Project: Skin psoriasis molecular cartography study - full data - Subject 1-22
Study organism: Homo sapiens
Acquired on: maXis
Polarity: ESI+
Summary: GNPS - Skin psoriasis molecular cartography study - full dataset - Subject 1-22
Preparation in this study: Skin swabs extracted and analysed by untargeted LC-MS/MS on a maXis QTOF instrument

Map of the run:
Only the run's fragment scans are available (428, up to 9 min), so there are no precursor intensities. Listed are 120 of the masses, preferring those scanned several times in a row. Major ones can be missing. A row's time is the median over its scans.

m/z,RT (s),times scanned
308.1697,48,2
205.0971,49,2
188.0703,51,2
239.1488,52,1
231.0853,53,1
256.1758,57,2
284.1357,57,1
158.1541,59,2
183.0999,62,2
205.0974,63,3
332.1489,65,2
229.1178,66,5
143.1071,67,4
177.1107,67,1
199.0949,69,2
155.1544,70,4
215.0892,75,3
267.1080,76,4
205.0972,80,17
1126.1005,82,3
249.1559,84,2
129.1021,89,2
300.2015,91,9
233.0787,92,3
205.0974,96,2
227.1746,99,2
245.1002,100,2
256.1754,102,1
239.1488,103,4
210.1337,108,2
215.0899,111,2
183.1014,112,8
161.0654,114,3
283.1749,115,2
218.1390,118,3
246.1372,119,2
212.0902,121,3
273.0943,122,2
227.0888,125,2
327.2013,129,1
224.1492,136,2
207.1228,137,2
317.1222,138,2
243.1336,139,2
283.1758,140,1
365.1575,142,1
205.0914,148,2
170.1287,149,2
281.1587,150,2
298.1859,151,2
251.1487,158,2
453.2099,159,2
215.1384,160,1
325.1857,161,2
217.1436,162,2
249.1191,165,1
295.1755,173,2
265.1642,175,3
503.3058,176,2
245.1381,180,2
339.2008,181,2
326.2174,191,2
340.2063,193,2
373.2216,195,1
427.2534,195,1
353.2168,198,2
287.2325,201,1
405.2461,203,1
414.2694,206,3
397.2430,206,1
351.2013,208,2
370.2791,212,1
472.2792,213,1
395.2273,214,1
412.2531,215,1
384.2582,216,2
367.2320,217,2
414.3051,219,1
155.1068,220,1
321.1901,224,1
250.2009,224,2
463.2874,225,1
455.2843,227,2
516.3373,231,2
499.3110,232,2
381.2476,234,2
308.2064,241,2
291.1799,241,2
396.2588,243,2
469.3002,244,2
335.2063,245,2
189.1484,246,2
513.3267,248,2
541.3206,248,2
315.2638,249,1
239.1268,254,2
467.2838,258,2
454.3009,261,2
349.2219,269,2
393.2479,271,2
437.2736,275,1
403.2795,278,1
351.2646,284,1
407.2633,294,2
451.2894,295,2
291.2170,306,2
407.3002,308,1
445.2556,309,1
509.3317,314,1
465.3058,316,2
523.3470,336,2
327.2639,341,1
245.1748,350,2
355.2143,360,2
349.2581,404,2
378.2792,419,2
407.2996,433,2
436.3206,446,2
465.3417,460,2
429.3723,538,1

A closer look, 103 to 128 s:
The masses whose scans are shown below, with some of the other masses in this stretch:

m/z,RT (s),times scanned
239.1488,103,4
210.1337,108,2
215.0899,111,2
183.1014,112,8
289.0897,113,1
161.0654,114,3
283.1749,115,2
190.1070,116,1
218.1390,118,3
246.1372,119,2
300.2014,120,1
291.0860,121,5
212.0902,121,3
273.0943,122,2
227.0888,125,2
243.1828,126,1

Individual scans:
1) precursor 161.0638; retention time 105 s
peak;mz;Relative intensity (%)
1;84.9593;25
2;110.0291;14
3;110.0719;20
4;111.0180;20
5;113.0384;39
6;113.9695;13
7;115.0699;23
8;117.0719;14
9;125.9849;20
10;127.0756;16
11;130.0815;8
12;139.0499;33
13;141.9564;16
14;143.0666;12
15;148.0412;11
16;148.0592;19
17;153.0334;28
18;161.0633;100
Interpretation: Neutral losses: H2S to 127.0756.

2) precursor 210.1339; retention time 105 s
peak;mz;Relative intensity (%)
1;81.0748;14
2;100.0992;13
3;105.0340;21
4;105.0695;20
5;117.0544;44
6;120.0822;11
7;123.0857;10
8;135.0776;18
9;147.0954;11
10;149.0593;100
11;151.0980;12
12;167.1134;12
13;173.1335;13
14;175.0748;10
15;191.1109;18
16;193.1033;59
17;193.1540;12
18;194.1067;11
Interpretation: Unknown.

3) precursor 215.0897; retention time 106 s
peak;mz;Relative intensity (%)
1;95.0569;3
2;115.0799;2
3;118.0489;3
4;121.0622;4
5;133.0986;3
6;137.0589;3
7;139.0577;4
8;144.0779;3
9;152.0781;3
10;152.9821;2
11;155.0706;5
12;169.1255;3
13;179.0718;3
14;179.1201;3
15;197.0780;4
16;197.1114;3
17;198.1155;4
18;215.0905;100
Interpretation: Neutral losses: H2O to 197.0780.

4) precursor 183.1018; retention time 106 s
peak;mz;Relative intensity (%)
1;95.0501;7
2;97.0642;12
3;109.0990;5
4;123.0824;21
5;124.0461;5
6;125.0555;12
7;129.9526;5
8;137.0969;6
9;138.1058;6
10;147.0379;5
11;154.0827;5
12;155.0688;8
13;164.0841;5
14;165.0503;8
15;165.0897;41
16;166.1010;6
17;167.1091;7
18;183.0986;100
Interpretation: Neutral losses: CH2O2 to 137.0969. By mass alone: 137.0969 C9H13O+, 95.0501 C6H7O+.

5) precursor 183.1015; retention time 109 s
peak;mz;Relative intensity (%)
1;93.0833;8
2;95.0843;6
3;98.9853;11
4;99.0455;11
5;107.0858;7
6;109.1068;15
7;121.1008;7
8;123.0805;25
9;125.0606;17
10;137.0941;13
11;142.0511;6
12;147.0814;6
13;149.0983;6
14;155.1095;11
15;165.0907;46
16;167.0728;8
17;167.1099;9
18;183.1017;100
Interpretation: Likely formula C10H14O3 ([M+H]+, ion C10H15O3+).
Annotated peaks:
m/z 183.1017 C10H15O3+ (precursor)
m/z 165.0907 C10H13O2+ (H2O lost)
m/z 147.0814 C10H11O+ (2 H2O lost)
m/z 125.0606 C7H9O2+ (C3H6O lost)
m/z 123.0805 C8H11O+ (C2H4O2 lost)
m/z 121.1008 C9H13+ (CH2O3 lost)
m/z 107.0858 C8H11+ (C2H4O3 lost)
m/z 95.0843 C7H11+ (C3H4O3 lost)

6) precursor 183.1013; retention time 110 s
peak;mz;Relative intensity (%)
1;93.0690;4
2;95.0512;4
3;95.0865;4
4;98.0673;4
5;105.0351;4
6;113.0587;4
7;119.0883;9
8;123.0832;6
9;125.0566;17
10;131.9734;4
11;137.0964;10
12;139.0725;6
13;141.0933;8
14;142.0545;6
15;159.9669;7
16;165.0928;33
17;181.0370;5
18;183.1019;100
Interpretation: Likely formula C10H14O3 ([M+H]+, ion C10H15O3+).

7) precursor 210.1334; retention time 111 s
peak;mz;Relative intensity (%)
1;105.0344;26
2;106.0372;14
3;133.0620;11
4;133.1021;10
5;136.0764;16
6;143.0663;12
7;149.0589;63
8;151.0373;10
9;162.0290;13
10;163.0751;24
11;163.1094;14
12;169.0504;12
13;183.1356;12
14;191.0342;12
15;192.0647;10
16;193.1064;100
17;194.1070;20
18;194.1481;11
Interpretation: Best ion formula, uncertain: C8H20NO5+. Another ion of the same compound would help confirm this. Some main peaks are unassigned, so the spectrum may be mixed.

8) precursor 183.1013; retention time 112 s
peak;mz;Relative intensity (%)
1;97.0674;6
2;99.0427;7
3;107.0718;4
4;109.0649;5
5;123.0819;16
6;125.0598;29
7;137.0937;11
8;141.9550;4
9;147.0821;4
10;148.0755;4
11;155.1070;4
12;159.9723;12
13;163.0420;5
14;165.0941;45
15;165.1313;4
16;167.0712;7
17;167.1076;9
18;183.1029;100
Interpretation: Ion formula C10H15O3+; adduct and structure open. This scan alone may not settle the call.

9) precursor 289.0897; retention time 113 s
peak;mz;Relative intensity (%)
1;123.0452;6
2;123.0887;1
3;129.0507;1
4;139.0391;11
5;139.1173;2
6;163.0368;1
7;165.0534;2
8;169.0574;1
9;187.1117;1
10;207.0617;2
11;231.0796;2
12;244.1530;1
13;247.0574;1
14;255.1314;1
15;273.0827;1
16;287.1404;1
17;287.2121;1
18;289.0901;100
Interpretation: No annotation.

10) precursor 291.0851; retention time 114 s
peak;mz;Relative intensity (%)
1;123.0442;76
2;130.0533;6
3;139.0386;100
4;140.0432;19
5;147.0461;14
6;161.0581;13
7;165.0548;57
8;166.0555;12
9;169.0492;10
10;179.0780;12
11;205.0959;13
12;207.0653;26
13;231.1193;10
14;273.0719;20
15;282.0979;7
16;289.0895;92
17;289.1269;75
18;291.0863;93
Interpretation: Tentatively epicatechin, Oc1cc(O)c2c(c1)OC(c1ccc(O)c(O)c1)C(O)C2 or a related isomer (C15H14O6, [M+H]+).

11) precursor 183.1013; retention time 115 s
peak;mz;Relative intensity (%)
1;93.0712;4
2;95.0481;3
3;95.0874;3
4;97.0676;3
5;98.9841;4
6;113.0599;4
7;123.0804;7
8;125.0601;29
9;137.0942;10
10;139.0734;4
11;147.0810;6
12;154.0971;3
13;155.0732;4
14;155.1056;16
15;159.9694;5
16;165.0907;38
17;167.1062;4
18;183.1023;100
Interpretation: Likely formula C10H14O3 ([M+H]+, ion C10H15O3+).
Annotated peaks:
m/z 183.1023 C10H15O3+ (precursor)
m/z 165.0907 C10H13O2+ (H2O lost)
m/z 155.1056 C9H15O2+ (CO lost)
m/z 147.0810 C10H11O+ (2 H2O lost)
m/z 125.0601 C7H9O2+ (C3H6O lost)
m/z 123.0804 C8H11O+ (C2H4O2 lost)
m/z 113.0599 C6H9O2+ (C4H6O lost)
m/z 95.0481 C6H7O+ (C4H8O2 lost)

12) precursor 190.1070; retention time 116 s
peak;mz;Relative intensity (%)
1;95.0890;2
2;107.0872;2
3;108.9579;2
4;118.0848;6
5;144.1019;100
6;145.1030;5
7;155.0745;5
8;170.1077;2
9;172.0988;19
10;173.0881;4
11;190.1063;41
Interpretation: Ion formula C8H16NO4+; adduct and structure open. Likely class: Carboxylic acids and derivatives. This scan alone may not settle the call.
Annotated peaks:
m/z 190.1063 C8H16NO4+ (precursor)
m/z 144.1019 C7H14NO2+ (CH2O2 lost)

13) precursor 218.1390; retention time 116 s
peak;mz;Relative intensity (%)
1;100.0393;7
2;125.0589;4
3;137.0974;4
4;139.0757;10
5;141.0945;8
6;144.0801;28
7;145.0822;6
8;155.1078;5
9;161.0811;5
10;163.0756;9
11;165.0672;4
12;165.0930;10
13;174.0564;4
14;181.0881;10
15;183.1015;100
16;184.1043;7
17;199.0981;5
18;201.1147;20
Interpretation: Likely formula C10H16O4 ([M+NH4]+, ion C10H20NO4+). This scan alone may not settle the call.
Annotated peaks:
m/z 183.1015 C10H15O3+ (H2O + NH3 lost)
m/z 161.0811 C7H13O4+ (C3H7N lost)
m/z 139.0757 C8H11O2+
m/z 125.0589 C7H9O2+
Ranked candidates for C10H16O4 [M+NH4]+:
6,9-dioxo-decanoic acid, CC(=O)CCC(=O)CCCCC(=O)O (0.29)
2-[1-(carboxymethyl)cyclohexyl]acetic acid, O=C(O)CC1(CC(=O)O)CCCCC1 (0.04)
not listed (0.67)

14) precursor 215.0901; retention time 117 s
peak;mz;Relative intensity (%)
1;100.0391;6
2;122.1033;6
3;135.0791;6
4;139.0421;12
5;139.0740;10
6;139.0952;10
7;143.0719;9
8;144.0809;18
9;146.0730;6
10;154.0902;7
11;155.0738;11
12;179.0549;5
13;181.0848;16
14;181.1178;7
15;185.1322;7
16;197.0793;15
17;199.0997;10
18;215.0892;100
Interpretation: Neutral losses: H2O to 197.0793.

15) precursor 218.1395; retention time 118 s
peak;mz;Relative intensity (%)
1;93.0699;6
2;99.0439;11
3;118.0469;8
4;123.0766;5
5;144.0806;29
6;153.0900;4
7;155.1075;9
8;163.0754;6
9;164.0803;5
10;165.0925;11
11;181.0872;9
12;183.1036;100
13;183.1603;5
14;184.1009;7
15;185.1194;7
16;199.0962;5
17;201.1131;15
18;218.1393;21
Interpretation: Ion formula C10H20NO4+; adduct and structure open. This scan alone may not settle the call.

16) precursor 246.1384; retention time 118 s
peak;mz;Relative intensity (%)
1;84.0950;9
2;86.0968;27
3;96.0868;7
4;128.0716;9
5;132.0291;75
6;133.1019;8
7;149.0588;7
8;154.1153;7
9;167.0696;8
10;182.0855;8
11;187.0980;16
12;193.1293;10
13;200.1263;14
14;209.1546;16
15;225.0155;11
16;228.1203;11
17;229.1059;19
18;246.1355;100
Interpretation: By mass alone: 86.0968 C5H12N+. Possible markers: 86.0968 (leucine or isoleucine immonium).

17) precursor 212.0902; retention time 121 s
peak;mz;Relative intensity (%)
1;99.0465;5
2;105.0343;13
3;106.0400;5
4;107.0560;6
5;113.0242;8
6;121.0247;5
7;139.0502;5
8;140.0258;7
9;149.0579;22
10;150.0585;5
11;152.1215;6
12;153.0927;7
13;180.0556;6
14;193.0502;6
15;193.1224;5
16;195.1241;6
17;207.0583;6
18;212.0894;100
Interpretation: Unassigned.

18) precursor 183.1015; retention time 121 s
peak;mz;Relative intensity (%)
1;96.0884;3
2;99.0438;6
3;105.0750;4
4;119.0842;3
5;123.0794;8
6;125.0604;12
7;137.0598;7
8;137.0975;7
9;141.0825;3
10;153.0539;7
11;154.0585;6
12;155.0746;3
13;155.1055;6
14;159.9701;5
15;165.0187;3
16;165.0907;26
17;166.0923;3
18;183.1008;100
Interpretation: Likely formula C10H14O3 ([M+H]+, ion C10H15O3+).
Annotated peaks:
m/z 183.1008 C10H15O3+ (precursor)
m/z 165.0907 C10H13O2+ (H2O lost)
m/z 155.1055 C9H15O2+ (CO lost)
m/z 153.0539 C8H9O3+ (C2H6 lost)
m/z 137.0598 C8H9O2+ (C2H6O lost)
m/z 125.0604 C7H9O2+ (C3H6O lost)
m/z 123.0794 C8H11O+ (C2H4O2 lost)
m/z 119.0842 C9H11+ (CH2O2 + H2O lost)
m/z 99.0438 C5H7O2+ (C5H8O lost)

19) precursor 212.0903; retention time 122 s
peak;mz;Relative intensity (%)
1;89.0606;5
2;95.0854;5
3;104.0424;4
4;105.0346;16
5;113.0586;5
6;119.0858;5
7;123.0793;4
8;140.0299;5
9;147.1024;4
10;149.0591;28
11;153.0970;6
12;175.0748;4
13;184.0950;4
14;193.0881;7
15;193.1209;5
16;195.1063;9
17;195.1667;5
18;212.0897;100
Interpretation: Best ion formula, uncertain: C10H14NO4+. This scan alone may not settle the call.

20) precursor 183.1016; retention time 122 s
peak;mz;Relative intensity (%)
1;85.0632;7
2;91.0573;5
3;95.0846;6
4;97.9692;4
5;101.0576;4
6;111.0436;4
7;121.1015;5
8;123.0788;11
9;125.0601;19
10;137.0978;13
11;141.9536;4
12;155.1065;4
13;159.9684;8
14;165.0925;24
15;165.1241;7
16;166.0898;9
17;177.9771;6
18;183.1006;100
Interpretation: Likely formula C10H14O3 ([M+H]+, ion C10H15O3+).

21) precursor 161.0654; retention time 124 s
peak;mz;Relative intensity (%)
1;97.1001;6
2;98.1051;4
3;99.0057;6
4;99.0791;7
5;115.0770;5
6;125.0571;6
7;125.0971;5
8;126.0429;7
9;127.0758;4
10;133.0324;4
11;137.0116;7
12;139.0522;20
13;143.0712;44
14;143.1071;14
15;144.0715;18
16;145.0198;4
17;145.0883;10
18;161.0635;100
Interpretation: No annotation.

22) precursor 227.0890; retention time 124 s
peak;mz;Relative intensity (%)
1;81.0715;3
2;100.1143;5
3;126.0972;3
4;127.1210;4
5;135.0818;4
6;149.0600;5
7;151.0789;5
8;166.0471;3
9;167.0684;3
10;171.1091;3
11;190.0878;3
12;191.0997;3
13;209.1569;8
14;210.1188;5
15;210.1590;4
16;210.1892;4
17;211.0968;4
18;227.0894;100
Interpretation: Best ion formula, uncertain: C9H16NaO5+. Another ion of the same compound would help confirm this.

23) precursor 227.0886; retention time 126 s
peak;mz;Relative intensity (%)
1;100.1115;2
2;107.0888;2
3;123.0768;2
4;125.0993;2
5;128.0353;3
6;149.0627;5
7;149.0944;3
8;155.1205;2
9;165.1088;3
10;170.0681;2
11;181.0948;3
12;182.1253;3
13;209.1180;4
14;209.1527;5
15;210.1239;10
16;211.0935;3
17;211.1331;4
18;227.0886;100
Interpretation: Best ion formula, uncertain: C9H16NaO5+. Another ion of the same compound would help confirm this.

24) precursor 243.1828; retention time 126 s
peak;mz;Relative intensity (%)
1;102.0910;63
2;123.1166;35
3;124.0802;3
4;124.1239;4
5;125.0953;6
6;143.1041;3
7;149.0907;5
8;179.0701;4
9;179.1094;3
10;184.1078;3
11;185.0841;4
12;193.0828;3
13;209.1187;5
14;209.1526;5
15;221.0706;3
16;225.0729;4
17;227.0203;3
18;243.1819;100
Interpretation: By mass alone: 123.1166 C9H15+.

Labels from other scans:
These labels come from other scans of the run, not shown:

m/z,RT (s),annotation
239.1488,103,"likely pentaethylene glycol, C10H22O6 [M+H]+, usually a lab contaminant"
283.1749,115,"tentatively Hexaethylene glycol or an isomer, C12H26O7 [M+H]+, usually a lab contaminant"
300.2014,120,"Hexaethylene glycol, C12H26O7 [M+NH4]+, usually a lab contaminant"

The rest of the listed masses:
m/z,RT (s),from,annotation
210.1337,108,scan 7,tentatively C8H20NO5+ (the spectrum may be mixed)
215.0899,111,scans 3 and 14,unknown
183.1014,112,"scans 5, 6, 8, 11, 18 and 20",probably C10H14O3 [M+H]+
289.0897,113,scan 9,unknown
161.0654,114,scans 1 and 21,unknown
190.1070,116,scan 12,probably C8H16NO4+
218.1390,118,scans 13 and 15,probably C10H16O4 [M+NH4]+
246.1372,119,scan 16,unknown
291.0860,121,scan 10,"tentatively epicatechin or an isomer, C15H14O6 [M+H]+"
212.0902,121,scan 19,tentatively C10H14NO4+
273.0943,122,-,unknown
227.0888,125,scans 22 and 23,tentatively C9H16NaO5+
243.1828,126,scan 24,unknown